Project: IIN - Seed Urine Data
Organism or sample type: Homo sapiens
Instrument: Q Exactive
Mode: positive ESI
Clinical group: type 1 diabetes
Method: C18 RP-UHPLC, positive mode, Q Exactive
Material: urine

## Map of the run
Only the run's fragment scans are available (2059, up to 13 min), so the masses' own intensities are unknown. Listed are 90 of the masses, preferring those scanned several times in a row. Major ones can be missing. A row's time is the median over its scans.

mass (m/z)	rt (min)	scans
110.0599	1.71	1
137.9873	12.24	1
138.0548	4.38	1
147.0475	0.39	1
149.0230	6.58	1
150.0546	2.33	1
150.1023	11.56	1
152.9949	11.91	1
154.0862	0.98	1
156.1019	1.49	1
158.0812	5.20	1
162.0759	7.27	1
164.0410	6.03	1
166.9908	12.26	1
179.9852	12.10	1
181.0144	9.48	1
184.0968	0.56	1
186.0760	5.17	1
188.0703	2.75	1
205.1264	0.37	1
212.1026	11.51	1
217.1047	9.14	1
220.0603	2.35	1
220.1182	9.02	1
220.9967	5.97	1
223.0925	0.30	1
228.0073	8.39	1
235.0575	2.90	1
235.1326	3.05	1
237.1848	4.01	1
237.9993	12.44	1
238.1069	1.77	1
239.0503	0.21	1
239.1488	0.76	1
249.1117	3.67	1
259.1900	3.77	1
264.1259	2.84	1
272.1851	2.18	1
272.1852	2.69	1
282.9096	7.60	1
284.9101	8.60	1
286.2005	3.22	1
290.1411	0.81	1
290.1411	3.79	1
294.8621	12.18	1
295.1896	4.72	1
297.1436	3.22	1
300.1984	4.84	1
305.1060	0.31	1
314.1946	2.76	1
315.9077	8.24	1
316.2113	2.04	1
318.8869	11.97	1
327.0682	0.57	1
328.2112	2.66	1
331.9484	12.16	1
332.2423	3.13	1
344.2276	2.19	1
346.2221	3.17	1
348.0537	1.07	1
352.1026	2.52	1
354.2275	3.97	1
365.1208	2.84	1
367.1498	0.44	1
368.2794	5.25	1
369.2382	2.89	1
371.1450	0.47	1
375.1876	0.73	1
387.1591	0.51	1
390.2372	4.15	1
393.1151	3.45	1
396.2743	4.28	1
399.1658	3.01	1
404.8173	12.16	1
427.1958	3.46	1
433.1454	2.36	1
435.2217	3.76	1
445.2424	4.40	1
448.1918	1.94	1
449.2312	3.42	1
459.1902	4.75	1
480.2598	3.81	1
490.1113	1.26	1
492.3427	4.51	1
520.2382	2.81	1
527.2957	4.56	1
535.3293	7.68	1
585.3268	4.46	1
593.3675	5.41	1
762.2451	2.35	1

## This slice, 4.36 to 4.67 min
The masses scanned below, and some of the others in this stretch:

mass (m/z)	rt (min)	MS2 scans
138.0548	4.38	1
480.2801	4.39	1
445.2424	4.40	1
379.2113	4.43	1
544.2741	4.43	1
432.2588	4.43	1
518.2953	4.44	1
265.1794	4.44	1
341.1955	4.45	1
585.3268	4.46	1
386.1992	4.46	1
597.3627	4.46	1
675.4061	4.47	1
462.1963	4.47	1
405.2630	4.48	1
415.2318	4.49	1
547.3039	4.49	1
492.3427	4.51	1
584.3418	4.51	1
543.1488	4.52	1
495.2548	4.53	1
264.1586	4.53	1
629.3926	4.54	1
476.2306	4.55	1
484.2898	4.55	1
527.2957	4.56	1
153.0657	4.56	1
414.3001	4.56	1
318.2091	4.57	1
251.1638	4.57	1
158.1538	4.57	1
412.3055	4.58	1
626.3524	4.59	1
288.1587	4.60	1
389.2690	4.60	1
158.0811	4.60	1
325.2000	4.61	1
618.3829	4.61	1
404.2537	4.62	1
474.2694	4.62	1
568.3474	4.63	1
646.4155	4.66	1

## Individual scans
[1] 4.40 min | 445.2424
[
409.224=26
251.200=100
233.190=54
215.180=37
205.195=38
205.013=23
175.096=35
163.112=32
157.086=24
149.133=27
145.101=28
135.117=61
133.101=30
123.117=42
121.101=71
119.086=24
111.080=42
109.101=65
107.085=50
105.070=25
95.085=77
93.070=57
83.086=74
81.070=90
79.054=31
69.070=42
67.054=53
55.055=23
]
Composition C22H37O9+; not identified further.
Peak formulas, by exact mass: 55.055: C4H7+; 67.054: C5H7+; 69.070: C5H9+; 79.054: C6H7+; 81.070: C6H9+; 83.086: C6H11+; 93.070: C7H9+; 95.085: C7H11+; 105.070: C8H9+; 107.085: C8H11+; 109.101: C8H13+; 111.080: C7H11O+; 119.086: C9H11+; 121.101: C9H13+; 123.117: C9H15+; 133.101: C10H13+; 135.117: C10H15+; 145.101: C11H13+; 149.133: C11H17+; 157.086: C8H13O3+; 163.112: C11H15O+; 175.096: C8H15O4+; 205.195: C15H25+; 215.180: C16H23+; 233.190: C16H25O+; 251.200: C16H27O2+; 409.224: C22H33O7+ (2 H2O lost)

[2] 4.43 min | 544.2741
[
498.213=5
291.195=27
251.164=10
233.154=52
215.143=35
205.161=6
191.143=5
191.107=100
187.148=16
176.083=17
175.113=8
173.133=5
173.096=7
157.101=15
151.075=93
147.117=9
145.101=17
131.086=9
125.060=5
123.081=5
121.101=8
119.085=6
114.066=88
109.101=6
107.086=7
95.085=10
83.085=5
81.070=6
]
Ion formula probably C26H42NO11+.
Peak formulas, by exact mass: 81.070: C6H9+; 83.085: C6H11+; 95.085: C7H11+; 107.086: C8H11+; 109.101: C8H13+; 119.085: C9H11+; 121.101: C9H13+; 123.081: C8H11O+; 125.060: C7H9O2+; 131.086: C10H11+; 145.101: C11H13+; 147.117: C11H15+; 151.075: C9H11O2+; 157.101: C12H13+; 173.096: C12H13O+; 173.133: C13H17+; 175.113: C12H15O+; 176.083: C11H12O2+•; 187.148: C14H19+; 191.107: C12H15O2+; 191.143: C13H19O+; 215.143: C15H19O+; 233.154: C15H21O2+; 251.164: C15H23O3+; 291.195: C18H27O3+

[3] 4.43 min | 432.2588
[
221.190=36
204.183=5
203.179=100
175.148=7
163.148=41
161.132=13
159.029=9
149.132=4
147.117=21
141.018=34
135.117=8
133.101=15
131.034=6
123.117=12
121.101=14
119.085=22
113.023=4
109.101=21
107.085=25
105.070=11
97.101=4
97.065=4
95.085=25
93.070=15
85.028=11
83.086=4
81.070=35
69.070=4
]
Likely formula C21H34O8 ([M+NH4]+, ion C21H38NO8+).
Peak formulas, by exact mass: 69.070: C5H9+; 81.070: C6H9+; 85.028: C4H5O2+; 93.070: C7H9+; 95.085: C7H11+; 105.070: C8H9+; 107.085: C8H11+; 109.101: C8H13+; 113.023: C5H5O3+; 119.085: C9H11+; 121.101: C9H13+; 123.117: C9H15+; 131.034: C5H7O4+; 133.101: C10H13+; 135.117: C10H15+; 141.018: C6H5O4+; 147.117: C11H15+; 149.132: C11H17+; 159.029: C6H7O5+; 161.132: C12H17+; 163.148: C12H19+; 175.148: C13H19+; 203.179: C15H23+; 221.190: C15H25O+

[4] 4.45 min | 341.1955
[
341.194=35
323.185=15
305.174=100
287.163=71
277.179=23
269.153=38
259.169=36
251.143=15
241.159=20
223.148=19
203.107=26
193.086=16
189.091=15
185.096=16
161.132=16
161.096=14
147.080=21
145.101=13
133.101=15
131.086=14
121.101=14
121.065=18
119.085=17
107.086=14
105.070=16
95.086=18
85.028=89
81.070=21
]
Composition C18H29O6+; not identified further.
Peak formulas, by exact mass: 81.070: C6H9+; 85.028: C4H5O2+; 95.086: C7H11+; 105.070: C8H9+; 107.086: C8H11+; 119.085: C9H11+; 121.065: C8H9O+; 121.101: C9H13+; 131.086: C10H11+; 133.101: C10H13+; 145.101: C11H13+; 147.080: C10H11O+; 161.096: C11H13O+; 161.132: C12H17+; 185.096: C13H13O+; 193.086: C11H13O3+; 223.148: C17H19+; 241.159: C17H21O+; 251.143: C18H19O+; 259.169: C17H23O2+; 269.153: C18H21O2+; 277.179: C17H25O3+ (CH2O2 + H2O lost); 287.163: C18H23O3+ (3 H2O lost); 305.174: C18H25O4+ (2 H2O lost); 323.185: C18H27O5+ (H2O lost); 341.194: C18H29O6+ (precursor)

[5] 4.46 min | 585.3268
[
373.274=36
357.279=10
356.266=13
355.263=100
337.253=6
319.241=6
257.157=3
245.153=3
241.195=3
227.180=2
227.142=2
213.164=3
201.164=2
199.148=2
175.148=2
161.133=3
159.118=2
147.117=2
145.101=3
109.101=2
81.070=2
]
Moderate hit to Cholic acid glucuronide, CC(CCC(=O)O)C1CCC2C3C(O)CC4CC(OC5OC(C(=O)O)C(O)C(O)C5O)CCC4(C)C3CC(O)C12C; C30H48O11 as [M+H]+. The formula is firmer than the structure. Class: Steroids and steroid derivatives.
Peak formulas, by exact mass: 145.101: C11H13+; 147.117: C11H15+; 159.118: C12H15+; 161.133: C12H17+; 175.148: C13H19+; 199.148: C15H19+; 201.164: C15H21+; 213.164: C16H21+; 227.142: C16H19O+; 227.180: C17H23+; 241.195: C18H25+; 245.153: C16H21O2+; 319.241: C24H31+; 355.263: C24H35O2+; 373.274: C24H37O3+

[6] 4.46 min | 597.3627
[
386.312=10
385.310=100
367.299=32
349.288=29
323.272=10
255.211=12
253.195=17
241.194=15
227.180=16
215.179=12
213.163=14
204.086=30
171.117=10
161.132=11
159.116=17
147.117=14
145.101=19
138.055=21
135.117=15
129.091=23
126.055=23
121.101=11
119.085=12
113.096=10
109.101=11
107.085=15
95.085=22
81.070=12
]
Composition C32H53O10+; not identified further. Likely class: Steroids and steroid derivatives.
Peak formulas, by exact mass: 81.070: C6H9+; 95.085: C7H11+; 107.085: C8H11+; 109.101: C8H13+; 113.096: C7H13O+; 119.085: C9H11+; 121.101: C9H13+; 129.091: C7H13O2+; 135.117: C10H15+; 145.101: C11H13+; 147.117: C11H15+; 159.116: C12H15+; 161.132: C12H17+; 171.117: C13H15+; 213.163: C16H21+; 215.179: C16H23+; 227.180: C17H23+; 241.194: C18H25+; 253.195: C19H25+; 255.211: C19H27+; 323.272: C24H35+; 367.299: C26H39O+; 385.310: C26H41O2+

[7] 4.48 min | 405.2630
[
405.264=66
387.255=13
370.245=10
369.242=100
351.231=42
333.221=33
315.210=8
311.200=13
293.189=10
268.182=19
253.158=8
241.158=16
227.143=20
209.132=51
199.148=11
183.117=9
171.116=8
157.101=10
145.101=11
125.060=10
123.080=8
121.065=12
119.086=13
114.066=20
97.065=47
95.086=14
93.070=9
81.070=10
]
Composition C24H37O5+; not identified further. Likely class: Steroids and steroid derivatives.
Peak formulas, by exact mass: 81.070: C6H9+; 93.070: C7H9+; 95.086: C7H11+; 97.065: C6H9O+; 119.086: C9H11+; 121.065: C8H9O+; 123.080: C8H11O+; 125.060: C7H9O2+; 145.101: C11H13+; 157.101: C12H13+; 171.116: C13H15+; 183.117: C14H15+; 199.148: C15H19+; 209.132: C16H17+; 227.143: C16H19O+; 241.158: C17H21O+; 268.182: C19H24O+•; 293.189: C21H25O+; 311.200: C21H27O2+; 315.210: C24H27+; 333.221: C24H29O+; 351.231: C24H31O2+ (3 H2O lost); 369.242: C24H33O3+ (2 H2O lost); 405.264: C24H37O5+ (precursor)

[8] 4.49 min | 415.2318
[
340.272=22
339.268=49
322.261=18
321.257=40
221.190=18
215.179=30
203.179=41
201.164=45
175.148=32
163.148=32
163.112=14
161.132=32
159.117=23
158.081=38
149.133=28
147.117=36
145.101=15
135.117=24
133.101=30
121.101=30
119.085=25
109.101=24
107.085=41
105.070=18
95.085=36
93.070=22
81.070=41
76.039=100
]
Appears at about the same time as scan 3, and the two masses fit one molecule, C21H34O8, as [M+NH4]+ there and [M+H]+ here. So this ion is probably C21H35O8+.
Peak formulas, by exact mass: 81.070: C6H9+; 93.070: C7H9+; 95.085: C7H11+; 105.070: C8H9+; 107.085: C8H11+; 109.101: C8H13+; 119.085: C9H11+; 121.101: C9H13+; 133.101: C10H13+; 135.117: C10H15+; 145.101: C11H13+; 147.117: C11H15+; 149.133: C11H17+; 159.117: C12H15+; 161.132: C12H17+; 163.112: C11H15O+; 163.148: C12H19+; 175.148: C13H19+; 201.164: C15H21+; 203.179: C15H23+; 215.179: C16H23+; 221.190: C15H25O+

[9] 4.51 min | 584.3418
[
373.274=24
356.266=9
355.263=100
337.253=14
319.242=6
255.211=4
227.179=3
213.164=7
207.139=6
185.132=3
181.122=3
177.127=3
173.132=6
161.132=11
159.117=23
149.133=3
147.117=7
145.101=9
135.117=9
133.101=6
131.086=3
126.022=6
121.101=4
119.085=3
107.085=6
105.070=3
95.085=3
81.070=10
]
Likely formula C30H46O10 ([M+NH4]+, ion C30H50NO10+).
Peak formulas, by exact mass: 81.070: C6H9+; 107.085: C8H11+; 133.101: C10H13+; 135.117: C10H15+; 145.101: C11H13+; 147.117: C11H15+; 159.117: C12H15+; 161.132: C12H17+; 173.132: C13H17+; 207.139: C13H19O2+; 213.164: C16H21+; 319.242: C24H31+; 355.263: C24H35O2+; 373.274: C24H37O3+

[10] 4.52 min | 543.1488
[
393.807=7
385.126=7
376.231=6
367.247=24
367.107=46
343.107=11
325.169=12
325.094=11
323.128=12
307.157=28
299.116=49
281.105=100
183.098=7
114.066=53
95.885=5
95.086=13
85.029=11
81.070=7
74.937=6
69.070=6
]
By mass alone: 114.066 C4H8N3O+, 95.086 C7H11+, 85.029 C4H5O2+, 81.070 C6H9+, 69.070 C5H9+.

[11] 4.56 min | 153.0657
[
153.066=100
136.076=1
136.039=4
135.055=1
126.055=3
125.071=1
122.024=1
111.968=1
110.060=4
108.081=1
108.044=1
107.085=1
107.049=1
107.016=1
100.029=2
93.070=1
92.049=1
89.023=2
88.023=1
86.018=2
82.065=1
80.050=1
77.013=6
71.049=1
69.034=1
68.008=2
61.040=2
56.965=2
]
Composition C7H9N2O2+; not identified further.
Peak formulas, by exact mass: 69.034: C4H5O+ (C3H4N2O lost); 71.049: C4H7O+ (C3H2N2O lost); 77.013: C4HN2+ (C3H8O2 lost); 80.050: C5H6N+ (C2H3NO2 lost); 82.065: C5H8N+ (C2HNO2 lost); 92.049: C6H6N+ (CH3NO2 lost); 108.044: C6H6NO+ (CH3NO lost); 110.060: C6H8NO+ (HNCO lost); 122.024: C6H4NO2+ (CH5N lost); 125.071: C6H9N2O+ (CO lost); 126.055: C6H8NO2+ (HCN lost); 135.055: C7H7N2O+ (H2O lost); 136.039: C7H6NO2+ (NH3 lost); 153.066: C7H9N2O2+ (precursor)

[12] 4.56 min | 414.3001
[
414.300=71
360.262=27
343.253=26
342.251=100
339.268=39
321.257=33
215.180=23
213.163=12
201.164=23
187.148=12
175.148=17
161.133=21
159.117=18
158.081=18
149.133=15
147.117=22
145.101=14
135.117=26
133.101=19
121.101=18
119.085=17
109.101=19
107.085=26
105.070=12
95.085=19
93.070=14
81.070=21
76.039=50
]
Composition C26H40NO3+; not identified further.
Peak formulas, by exact mass: 76.039: C2H6NO2+; 81.070: C6H9+; 93.070: C7H9+; 95.085: C7H11+; 105.070: C8H9+; 107.085: C8H11+; 109.101: C8H13+; 119.085: C9H11+; 121.101: C9H13+; 133.101: C10H13+; 135.117: C10H15+; 145.101: C11H13+; 147.117: C11H15+; 149.133: C11H17+; 158.081: C7H12NO3+; 159.117: C12H15+; 161.133: C12H17+; 175.148: C13H19+; 187.148: C14H19+; 201.164: C15H21+; 213.163: C16H21+; 215.180: C16H23+; 321.257: C24H33+ (C2H7NO3 lost); 339.268: C24H35O+ (C2H5NO2 lost); 414.300: C26H40NO3+ (precursor)

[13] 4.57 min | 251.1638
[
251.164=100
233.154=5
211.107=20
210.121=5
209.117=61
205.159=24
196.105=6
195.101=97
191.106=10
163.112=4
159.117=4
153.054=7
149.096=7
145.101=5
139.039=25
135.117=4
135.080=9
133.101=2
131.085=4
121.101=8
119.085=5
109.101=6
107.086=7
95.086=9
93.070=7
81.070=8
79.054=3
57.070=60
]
Composition C15H23O3+; not identified further.
Peak formulas, by exact mass: 57.070: C4H9+; 81.070: C6H9+; 93.070: C7H9+; 95.086: C7H11+; 107.086: C8H11+; 109.101: C8H13+; 119.085: C9H11+; 121.101: C9H13+; 131.085: C10H11+; 135.080: C9H11O+; 135.117: C10H15+; 139.039: C7H7O3+; 145.101: C11H13+; 149.096: C10H13O+; 153.054: C8H9O3+ (C7H14 lost); 159.117: C12H15+ (C3H8O3 lost); 163.112: C11H15O+ (C4H8O2 lost); 191.106: C12H15O2+ (C3H8O lost); 195.101: C11H15O3+ (C4H8 lost); 205.159: C14H21O+ (CH2O2 lost); 209.117: C12H17O3+ (C3H6 lost); 233.154: C15H21O2+ (H2O lost); 251.164: C15H23O3+ (precursor)

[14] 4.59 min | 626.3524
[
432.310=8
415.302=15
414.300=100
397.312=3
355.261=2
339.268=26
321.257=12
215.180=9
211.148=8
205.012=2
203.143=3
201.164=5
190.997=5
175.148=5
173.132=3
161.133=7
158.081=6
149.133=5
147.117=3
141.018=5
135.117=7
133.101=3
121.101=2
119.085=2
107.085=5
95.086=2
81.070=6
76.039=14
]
Likely formula C32H51NO11 ([M+H]+, ion C32H52NO11+). Likely class: Steroids and steroid derivatives.
Peak formulas, by exact mass: 76.039: C2H6NO2+; 81.070: C6H9+; 107.085: C8H11+; 135.117: C10H15+; 141.018: C6H5O4+; 149.133: C11H17+; 158.081: C7H12NO3+; 161.133: C12H17+; 175.148: C13H19+; 201.164: C15H21+; 211.148: C16H19+; 215.180: C16H23+; 321.257: C24H33+; 339.268: C24H35O+; 414.300: C26H40NO3+; 432.310: C26H42NO4+
Ranked candidates for C32H51NO11 [M+H]+: Glycochenodeoxycholic acid 3-glucuronide, CC(CCC(=O)NCC(=O)O)C1CCC2C3C(O)CC4CC(OC5OC(C(=O)O)C(O)C(O)C5O)CCC4(C)C3CCC12C, p=17%; CC(CCC(=O)NCC(=O)O)C1CCC2C3CCC4CC(OC5OC(C(=O)O)C(O)C(O)C5O)CCC4(C)C3CC(O)C12C (in silico), p=12%; none of these, p=71%

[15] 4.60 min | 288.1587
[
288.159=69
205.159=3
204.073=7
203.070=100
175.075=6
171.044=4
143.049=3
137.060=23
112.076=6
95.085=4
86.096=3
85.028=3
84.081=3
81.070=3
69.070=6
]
Composition C17H22NO3+; not identified further. Likely class: Phenols.
Peak formulas, by exact mass: 69.070: C5H9+; 112.076: C6H10NO+; 137.060: C8H9O2+; 175.075: C11H11O2+; 203.070: C12H11O3+ (C5H11N lost); 288.159: C17H22NO3+ (precursor)

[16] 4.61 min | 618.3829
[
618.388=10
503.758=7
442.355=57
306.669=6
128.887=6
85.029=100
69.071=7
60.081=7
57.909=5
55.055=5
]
Likely formula C31H55NO11 ([M+H]+, ion C31H56NO11+). Likely class: Fatty Acyls.
Peak formulas, by exact mass: 55.055: C4H7+; 60.081: C3H10N+; 69.071: C5H9+; 85.029: C4H5O2+; 442.355: C25H48NO5+; 618.388: C31H56NO11+ (precursor)

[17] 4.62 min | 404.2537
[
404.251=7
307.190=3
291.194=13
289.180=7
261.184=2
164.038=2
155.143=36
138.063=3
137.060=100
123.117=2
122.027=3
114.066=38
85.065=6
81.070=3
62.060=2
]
Tentative formulas, best first: C22H34N3O4+, score 0.51. The first would be C22H33N3O4 as [M+H]+. Assuming C22H34N3O4+: assigned ions: 291.194 C18H27O3+, 289.180 C18H25O3+, 155.143 C10H19O+, 137.060 C8H9O2+, 114.066 C4H8N3O+, 85.065 C5H9O+.

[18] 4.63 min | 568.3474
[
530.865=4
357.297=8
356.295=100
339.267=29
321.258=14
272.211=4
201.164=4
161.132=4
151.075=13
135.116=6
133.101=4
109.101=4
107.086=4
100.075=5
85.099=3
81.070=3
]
Likely formula C30H49NO9 ([M+H]+, ion C30H50NO9+). Likely class: Steroids and steroid derivatives.
Peak formulas, by exact mass: 100.075: C5H10NO+; 107.086: C8H11+; 135.116: C10H15+; 151.075: C9H11O2+; 161.132: C12H17+; 201.164: C15H21+; 339.267: C24H35O+; 356.295: C24H38NO+
Ranked candidates for C30H49NO9 [M+H]+: CC(CCC(N)=O)C1CCC2C3CCC4CC(OC5OC(C(=O)O)C(O)C(O)C5O)CCC4(C)C3CC(O)C12C (in silico), p=16%; none of these, p=84%

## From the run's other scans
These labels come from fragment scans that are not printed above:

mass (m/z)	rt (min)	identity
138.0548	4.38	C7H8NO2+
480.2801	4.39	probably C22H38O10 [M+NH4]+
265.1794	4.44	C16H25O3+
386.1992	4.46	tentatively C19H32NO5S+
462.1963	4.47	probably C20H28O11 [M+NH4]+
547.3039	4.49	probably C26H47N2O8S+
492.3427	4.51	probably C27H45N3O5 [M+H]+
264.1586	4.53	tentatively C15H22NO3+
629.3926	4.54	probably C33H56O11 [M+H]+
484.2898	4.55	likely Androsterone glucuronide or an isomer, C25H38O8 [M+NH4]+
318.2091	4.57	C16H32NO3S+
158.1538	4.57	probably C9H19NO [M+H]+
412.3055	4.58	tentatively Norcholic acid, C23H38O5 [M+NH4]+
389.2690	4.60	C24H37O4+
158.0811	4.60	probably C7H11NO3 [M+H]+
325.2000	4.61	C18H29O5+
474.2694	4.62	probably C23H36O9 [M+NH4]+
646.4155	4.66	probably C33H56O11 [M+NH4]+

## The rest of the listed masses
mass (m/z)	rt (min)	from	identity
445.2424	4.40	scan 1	C22H37O9+
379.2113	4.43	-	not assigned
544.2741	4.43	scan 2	tentatively C26H42NO11+
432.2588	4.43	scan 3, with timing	probably [M+NH4]+ of the molecule that gives 415.2318 (C21H34O8)
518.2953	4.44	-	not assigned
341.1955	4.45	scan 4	C18H29O6+
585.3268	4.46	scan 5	tentatively Cholic acid glucuronide or an isomer, C30H48O11 [M+H]+
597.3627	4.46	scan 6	C32H53O10+
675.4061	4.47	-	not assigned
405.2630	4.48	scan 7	C24H37O5+
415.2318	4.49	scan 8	probably C21H34O8 [M+H]+
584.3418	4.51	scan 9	probably C30H46O10 [M+NH4]+
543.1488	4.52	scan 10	not assigned
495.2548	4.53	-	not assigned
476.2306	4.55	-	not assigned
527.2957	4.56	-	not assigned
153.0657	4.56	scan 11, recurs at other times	C7H9N2O2+ (perhaps background, or a peak's tail)
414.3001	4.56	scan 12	C26H40NO3+
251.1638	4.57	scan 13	C15H23O3+
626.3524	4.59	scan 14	probably C32H51NO11 [M+H]+
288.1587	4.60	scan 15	C17H22NO3+
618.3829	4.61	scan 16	probably C31H55NO11 [M+H]+
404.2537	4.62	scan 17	not assigned
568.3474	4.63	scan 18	probably C30H49NO9 [M+H]+

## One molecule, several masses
- At 4.49 min, 2 masses probably come from one molecule, C21H34O8: 415.2318 [M+H]+ and 432.2588 [M+NH4]+.